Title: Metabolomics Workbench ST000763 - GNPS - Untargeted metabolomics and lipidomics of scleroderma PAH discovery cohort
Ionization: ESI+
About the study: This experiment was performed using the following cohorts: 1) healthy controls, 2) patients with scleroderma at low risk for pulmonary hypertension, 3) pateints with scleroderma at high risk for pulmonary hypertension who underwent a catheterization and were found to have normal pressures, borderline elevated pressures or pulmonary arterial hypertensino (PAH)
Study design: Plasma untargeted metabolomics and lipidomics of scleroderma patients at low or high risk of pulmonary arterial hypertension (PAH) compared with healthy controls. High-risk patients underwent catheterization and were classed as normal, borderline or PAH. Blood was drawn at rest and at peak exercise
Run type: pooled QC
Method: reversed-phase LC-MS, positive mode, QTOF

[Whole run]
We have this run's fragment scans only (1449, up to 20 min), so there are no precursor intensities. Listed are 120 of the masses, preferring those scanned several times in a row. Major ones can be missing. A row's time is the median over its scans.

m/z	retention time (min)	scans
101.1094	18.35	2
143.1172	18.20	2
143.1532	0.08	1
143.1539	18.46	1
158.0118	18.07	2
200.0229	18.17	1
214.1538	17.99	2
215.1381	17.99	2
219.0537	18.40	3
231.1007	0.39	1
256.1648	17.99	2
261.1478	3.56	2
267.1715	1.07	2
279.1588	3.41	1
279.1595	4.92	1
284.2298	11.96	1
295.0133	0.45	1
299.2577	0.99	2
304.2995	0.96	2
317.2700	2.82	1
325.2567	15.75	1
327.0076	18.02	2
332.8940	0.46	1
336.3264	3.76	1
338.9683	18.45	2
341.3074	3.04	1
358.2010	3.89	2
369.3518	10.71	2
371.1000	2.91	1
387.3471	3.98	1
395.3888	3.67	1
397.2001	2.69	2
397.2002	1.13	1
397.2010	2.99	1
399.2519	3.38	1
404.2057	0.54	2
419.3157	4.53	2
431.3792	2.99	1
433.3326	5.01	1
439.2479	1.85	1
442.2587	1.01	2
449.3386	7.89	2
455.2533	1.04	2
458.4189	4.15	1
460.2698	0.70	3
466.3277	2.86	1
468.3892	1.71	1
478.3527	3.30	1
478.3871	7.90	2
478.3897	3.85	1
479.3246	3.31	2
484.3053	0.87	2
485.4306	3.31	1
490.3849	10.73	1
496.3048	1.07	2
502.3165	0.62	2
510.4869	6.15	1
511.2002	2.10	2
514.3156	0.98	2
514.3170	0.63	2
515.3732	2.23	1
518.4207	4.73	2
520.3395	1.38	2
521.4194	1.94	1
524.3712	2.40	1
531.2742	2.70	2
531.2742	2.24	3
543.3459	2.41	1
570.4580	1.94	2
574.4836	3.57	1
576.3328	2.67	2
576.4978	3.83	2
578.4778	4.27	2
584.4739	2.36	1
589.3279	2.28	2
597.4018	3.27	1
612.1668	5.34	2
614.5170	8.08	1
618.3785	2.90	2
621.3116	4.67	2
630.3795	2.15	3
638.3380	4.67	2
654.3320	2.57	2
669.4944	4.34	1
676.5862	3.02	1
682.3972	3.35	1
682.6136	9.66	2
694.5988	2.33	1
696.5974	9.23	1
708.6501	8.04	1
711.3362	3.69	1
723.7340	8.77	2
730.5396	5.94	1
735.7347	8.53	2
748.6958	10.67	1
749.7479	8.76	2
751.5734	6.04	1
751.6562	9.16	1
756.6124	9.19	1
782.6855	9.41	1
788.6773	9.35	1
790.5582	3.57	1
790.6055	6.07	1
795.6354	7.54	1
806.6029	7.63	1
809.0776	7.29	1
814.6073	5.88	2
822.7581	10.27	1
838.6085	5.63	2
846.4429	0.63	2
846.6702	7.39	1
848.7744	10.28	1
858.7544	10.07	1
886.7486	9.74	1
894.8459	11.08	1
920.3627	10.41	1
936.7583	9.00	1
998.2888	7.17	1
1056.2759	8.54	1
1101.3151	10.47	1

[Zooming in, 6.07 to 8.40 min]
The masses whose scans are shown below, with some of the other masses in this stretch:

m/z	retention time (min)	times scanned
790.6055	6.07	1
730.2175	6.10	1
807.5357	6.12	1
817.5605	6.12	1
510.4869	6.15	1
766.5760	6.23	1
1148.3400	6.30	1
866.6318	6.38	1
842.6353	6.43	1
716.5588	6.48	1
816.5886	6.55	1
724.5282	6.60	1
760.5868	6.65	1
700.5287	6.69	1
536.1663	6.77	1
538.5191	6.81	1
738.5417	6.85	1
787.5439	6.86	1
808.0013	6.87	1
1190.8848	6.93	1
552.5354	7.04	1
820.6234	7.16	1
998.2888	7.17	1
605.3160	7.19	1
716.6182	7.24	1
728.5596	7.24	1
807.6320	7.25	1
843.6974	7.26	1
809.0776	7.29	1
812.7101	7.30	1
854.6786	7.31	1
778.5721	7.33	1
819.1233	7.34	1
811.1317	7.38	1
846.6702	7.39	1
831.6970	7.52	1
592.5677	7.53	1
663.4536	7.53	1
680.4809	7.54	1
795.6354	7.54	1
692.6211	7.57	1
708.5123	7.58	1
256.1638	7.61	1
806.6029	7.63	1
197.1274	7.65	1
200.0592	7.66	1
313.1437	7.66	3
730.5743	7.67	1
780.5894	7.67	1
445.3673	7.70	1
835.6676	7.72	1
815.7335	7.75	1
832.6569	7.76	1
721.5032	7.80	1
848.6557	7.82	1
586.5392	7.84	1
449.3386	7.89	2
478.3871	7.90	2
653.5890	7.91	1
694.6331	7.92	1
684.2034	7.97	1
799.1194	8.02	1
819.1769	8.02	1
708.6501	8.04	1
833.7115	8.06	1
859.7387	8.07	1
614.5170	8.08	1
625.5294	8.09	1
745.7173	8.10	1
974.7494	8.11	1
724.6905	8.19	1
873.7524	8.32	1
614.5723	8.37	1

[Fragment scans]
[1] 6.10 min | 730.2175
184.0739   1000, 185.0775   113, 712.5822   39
Tentative formulas, best first: C29H41NNaO19+, score 0.10.

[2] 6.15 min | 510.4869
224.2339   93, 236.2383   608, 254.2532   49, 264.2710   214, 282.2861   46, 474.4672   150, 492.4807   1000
A weak lead: Cer 32:1;O2, C32H63NO3, [M+H]+.
Fragment ions:
  492.4807 = C32H62NO2+
  474.4672 = C32H60NO+
  236.2383 = C16H30N+

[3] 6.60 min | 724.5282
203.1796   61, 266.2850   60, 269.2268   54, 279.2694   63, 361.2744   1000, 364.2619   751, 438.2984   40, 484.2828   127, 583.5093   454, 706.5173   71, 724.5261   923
A weak lead: PE O-36:5, C41H74NO7P, [M+H]+.
Fragment ions:
  724.5261 = precursor
  706.5173 = C41H73NO6P+
  583.5093 = C39H67O3+
  484.2828 = C25H43NO6P+
  361.2744 = C23H37O3+
  279.2694 = C19H35O+
  269.2268 = C20H29+
  266.2850 = C18H36N+
  203.1796 = C15H23+

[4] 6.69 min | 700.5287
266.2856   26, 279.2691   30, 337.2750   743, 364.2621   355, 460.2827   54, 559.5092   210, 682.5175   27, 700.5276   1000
A weak lead: PE O-34:3, C39H74NO7P, [M+H]+.
Fragment ions:
  700.5276 = precursor
  559.5092 = C37H67O3+
  460.2827 = C23H43NO6P+
  337.2750 = C21H37O3+
  279.2691 = C19H35O+

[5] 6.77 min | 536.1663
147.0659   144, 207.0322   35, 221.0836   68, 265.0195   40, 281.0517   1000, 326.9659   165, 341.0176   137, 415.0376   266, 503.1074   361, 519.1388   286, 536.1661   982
Reads as siloxane background ion.

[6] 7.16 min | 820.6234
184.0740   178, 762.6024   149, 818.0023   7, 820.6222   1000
Probably PC O-40:6, C48H86NO7P, as [M+H]+. A better scan would help confirm this.
Fragment ions:
  820.6222 = precursor
  184.0740 = C5H15NO4P+

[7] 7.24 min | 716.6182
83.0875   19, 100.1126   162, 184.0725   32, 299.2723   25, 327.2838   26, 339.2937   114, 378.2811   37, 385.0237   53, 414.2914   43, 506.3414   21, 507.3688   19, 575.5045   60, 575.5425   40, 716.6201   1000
Tentative composition C45H82NO5+.
Fragment ions:
  716.6201 = precursor
  575.5425 = C38H71O3+
  575.5045 = C37H67O4+
  378.2811 = C26H36NO+
  339.2937 = C24H37N+•
  299.2723 = C22H35+
  100.1126 = C6H14N+

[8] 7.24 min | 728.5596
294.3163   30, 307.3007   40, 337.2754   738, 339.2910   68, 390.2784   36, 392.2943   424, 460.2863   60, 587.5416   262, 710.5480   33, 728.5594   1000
A weak lead: PE O-36:3, C41H78NO7P, [M+H]+.
Fragment ions:
  728.5594 = precursor
  710.5480 = C41H77NO6P+
  587.5416 = C39H71O3+
  339.2910 = C21H39O3+
  337.2754 = C21H37O3+
  307.3007 = C21H39O+
  294.3163 = C20H40N+

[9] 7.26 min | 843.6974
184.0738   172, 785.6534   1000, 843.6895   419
A weak lead: PC O-40:3, C48H92NO7P, [M+NH4]+.
Fragment ions:
  843.6895 = precursor
  785.6534 = C45H90N2O6P+
  184.0738 = C5H15NO4P+

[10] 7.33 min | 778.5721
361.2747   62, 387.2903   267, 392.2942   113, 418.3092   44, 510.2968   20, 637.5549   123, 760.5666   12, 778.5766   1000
A weak lead: PE O-40:6, C45H80NO7P, [M+H]+.
Fragment ions:
  778.5766 = precursor
  760.5666 = C45H79NO6P+
  510.2968 = C27H45NO6P+
  387.2903 = C25H39O3+
  361.2747 = C23H37O3+

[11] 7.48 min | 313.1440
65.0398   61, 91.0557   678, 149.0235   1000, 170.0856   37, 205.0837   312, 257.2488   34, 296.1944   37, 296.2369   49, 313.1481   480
[M+H]+ of C19H20O4; probably Benzyl butyl phthalate, CCCCOC(=O)c1ccccc1C(=O)OCc1ccccc1 or a near isomer. A better scan would help confirm this.
Fragment ions:
  149.0235 = C8H5O3+

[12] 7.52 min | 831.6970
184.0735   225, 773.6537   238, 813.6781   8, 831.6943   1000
A weak lead: SM 42:1;O3, C47H95N2O7P, [M+H]+. A better scan would help confirm this.
Fragment ions:
  831.6943 = precursor
  773.6537 = C44H90N2O6P+
  184.0735 = C5H15NO4P+

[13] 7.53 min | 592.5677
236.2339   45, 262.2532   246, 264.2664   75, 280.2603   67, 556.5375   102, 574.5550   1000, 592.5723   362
A weak lead: Cer 38:2;O2, C38H73NO3, [M+H]+.
Fragment ions:
  592.5723 = precursor
  574.5550 = C38H72NO2+
  262.2532 = C18H32N+

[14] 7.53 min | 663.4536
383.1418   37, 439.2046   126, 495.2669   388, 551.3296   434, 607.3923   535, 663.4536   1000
Neutral formula C42H63O4P ([M+H]+); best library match Tris(2,4-di-tert-butylphenyl)phosphate, SMILES c1c(C(C)(C)C)ccc(OP(=O)(Oc2ccc(C(C)(C)C)cc2C(C)(C)C)Oc2ccc(C(C)(C)C)cc2C(C)(C)C)c1C(C)(C)C.
Fragment ions:
  663.4536 = precursor
  607.3923 = C38H56O4P+
  551.3296 = C34H48O4P+
  495.2669 = C30H40O4P+
  439.2046 = C26H32O4P+
  383.1418 = C22H24O4P+

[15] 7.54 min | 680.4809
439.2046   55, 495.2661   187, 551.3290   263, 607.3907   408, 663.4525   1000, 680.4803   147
Appears at about the same time as scan 14, and together they fit one molecule, C42H63O4P, as [M+H]+ there and [M+NH4]+ here. [M+NH4]+ of C42H63O4P, probably Tris(2,4-di-tert-butylphenyl)phosphate, CC(C)(C)c1ccc(OP(=O)(Oc2ccc(C(C)(C)C)cc2C(C)(C)C)Oc2ccc(C(C)(C)C)cc2C(C)(C)C)c(C(C)(C)C)c1.
Fragment ions:
  680.4803 = precursor
  663.4525 = C42H64O4P+
  607.3907 = C38H56O4P+
  551.3290 = C34H48O4P+
  495.2661 = C30H40O4P+
  439.2046 = C26H32O4P+
Possible structures for C42H63O4P [M+NH4]+ (probability):
  Tris(2,4-di-tert-butylphenyl)phosphate, CC(C)(C)c1ccc(OP(=O)(Oc2ccc(C(C)(C)C)cc2C(C)(C)C)Oc2ccc(C(C)(C)C)cc2C(C)(C)C)c(C(C)(C)C)c1 0.73
  tris(3,5-ditert-butylphenyl) phosphate, CC(C)(C)c1cc(OP(=O)(Oc2cc(C(C)(C)C)cc(C(C)(C)C)c2)Oc2cc(C(C)(C)C)cc(C(C)(C)C)c2)cc(C(C)(C)C)c1 0.04
  something else 0.23

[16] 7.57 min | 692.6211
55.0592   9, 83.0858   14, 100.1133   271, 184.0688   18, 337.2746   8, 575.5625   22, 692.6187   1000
Likely formula C43H81NO5 ([M+H]+, ion C43H82NO5+).
Fragment ions:
  692.6187 = precursor
  100.1133 = C6H14N+
  83.0858 = C6H11+

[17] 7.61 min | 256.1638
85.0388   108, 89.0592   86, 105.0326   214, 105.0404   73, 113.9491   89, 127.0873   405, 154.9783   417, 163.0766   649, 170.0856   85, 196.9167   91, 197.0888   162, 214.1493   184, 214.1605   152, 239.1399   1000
Small ions: 89.0592 C4H9O2+, 85.0388 C3H5N2O+.

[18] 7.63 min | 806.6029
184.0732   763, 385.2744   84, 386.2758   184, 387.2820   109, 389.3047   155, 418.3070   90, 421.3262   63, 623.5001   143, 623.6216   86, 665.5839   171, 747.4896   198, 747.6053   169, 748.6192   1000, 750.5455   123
Tentative composition C47H85NO7P+.
Fragment ions:
  750.5455 = C43H77NO7P+
  747.6053 = C46H84O5P+
  418.3070 = C22H45NO4P+
  389.3047 = C25H41O3+
  184.0732 = C5H15NO4P+

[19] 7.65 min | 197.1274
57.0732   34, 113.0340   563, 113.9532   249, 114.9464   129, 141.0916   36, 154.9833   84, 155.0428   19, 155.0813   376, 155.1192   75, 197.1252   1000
Losses from the precursor: C3H6 to 155.0813. Small ions: 155.1192 C8H15N2O+, 141.0916 C8H13O2+, 113.0340 C4H5N2O2+.

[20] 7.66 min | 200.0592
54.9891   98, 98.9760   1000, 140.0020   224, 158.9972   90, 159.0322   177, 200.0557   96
Reads as calcium adduct ion (CaC7H14NO3+).

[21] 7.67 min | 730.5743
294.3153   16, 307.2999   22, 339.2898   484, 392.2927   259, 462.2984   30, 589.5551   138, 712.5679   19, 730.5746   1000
A weak lead: PE O-36:2, C41H80NO7P, [M+H]+.
Fragment ions:
  730.5746 = precursor
  712.5679 = C41H79NO6P+
  589.5551 = C39H73O3+
  462.2984 = C23H45NO6P+
  339.2898 = C21H39O3+
  307.2999 = C21H39O+

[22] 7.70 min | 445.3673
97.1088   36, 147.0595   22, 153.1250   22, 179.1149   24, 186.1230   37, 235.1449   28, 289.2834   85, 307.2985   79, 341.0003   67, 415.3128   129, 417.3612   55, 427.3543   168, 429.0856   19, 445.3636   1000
Unassigned.

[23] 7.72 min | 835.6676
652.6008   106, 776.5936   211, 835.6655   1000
Lipid SM 42:2;O2 (C47H93N2O6P, [M+Na]+); chains and positions are not fixed.
Fragment ions:
  835.6655 = precursor
  776.5936 = C44H84NNaO6P+

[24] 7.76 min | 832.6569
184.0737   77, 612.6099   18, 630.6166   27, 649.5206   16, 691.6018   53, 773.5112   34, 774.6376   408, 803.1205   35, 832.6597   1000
Tentative composition C50H91NO6P+. A better scan would help confirm this.

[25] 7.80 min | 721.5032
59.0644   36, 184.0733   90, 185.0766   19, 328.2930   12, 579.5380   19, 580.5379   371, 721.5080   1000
Tentative composition C44H70N2O4P+. Another ion of the same compound would help confirm this.

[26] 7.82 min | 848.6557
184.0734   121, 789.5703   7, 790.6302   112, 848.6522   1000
Tentative composition C50H91NO7P+.
Fragment ions:
  848.6522 = precursor
  184.0734 = C5H15NO4P+

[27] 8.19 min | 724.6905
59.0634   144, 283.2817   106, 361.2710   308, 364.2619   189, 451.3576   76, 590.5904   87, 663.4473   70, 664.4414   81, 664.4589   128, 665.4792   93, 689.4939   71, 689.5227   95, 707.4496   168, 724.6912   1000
No annotation.

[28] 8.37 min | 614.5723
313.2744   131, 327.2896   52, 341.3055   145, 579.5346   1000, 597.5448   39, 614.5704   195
Likely formula C37H72O5 ([M+NH4]+, ion C37H76NO5+).
Fragment ions:
  614.5704 = precursor
  579.5346 = C37H71O4+
  341.3055 = C21H41O3+
  327.2896 = C20H39O3+
  313.2744 = C19H37O3+

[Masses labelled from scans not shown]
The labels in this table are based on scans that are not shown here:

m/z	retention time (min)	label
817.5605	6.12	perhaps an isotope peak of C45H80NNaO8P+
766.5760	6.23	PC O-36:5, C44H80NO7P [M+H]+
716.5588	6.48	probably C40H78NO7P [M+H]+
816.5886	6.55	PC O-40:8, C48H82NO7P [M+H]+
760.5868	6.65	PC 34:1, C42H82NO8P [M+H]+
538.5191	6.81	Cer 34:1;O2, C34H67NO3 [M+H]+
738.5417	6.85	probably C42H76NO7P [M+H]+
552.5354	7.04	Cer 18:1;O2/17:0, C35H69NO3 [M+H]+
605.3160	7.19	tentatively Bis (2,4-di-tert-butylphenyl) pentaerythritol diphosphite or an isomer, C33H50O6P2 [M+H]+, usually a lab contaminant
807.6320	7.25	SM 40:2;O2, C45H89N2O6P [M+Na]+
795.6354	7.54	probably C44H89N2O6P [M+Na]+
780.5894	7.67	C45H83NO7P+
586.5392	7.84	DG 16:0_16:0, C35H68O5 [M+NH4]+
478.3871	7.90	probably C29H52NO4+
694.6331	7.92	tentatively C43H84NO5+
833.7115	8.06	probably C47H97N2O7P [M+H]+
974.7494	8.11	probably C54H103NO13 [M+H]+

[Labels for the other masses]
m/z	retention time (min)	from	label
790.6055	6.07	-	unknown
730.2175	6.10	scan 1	unknown
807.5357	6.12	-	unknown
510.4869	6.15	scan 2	tentatively Cer 32:1;O2, C32H63NO3 [M+H]+
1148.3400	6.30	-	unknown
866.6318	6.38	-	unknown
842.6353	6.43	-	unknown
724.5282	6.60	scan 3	tentatively PE O-36:5, C41H74NO7P [M+H]+
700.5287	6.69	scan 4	tentatively PE O-34:3, C39H74NO7P [M+H]+
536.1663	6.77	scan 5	probably a siloxane background ion
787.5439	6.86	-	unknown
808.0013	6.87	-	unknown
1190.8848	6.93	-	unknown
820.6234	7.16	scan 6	likely PC O-40:6, C48H86NO7P [M+H]+
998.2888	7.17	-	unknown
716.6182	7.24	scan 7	tentatively C45H82NO5+
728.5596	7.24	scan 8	tentatively PE O-36:3, C41H78NO7P [M+H]+
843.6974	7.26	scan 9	tentatively PC O-40:3, C48H92NO7P [M+NH4]+
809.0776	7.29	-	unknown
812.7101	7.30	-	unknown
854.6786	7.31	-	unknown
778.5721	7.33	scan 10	tentatively PE O-40:6, C45H80NO7P [M+H]+
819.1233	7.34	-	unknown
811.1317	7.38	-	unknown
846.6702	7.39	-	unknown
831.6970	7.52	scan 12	tentatively SM 42:1;O3, C47H95N2O7P [M+H]+
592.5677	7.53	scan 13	tentatively Cer 38:2;O2, C38H73NO3 [M+H]+
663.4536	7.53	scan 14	putatively Tris(2,4-di-tert-butylphenyl)phosphate, C42H63O4P [M+H]+, usually a lab contaminant
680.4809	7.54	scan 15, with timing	probably [M+NH4]+ of the molecule that gives 663.4536 (putatively Tris(2,4-di-tert-butylphenyl)phosphate), usually a lab contaminant
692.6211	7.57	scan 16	probably C43H81NO5 [M+H]+
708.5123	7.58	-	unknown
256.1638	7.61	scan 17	unknown
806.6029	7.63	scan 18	tentatively C47H85NO7P+
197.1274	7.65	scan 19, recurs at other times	unknown (perhaps background, or a peak's tail)
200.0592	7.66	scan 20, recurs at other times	probably a calcium adduct ion (perhaps background, or a peak's tail)
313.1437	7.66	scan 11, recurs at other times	likely Benzyl butyl phthalate or an isomer, C19H20O4 [M+H]+, usually a lab contaminant (perhaps background, or a peak's tail)
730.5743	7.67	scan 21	tentatively PE O-36:2, C41H80NO7P [M+H]+
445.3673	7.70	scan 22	unknown
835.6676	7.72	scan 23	SM 42:2;O2, C47H93N2O6P [M+Na]+
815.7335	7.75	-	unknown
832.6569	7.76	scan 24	tentatively C50H91NO6P+
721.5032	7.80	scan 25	tentatively C44H70N2O4P+
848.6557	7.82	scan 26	tentatively C50H91NO7P+
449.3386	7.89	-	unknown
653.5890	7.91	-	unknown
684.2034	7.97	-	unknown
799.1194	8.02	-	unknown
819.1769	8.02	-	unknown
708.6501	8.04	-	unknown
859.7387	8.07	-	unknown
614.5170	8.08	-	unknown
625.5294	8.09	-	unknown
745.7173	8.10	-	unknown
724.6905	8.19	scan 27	unknown
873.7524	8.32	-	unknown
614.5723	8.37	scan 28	probably C37H72O5 [M+NH4]+

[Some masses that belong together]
- At 7.53 min, 2 masses probably come from one molecule, putatively Tris(2,4-di-tert-butylphenyl)phosphate (C42H63O4P), usually a lab contaminant: 663.4536 [M+H]+ and 680.4809 [M+NH4]+.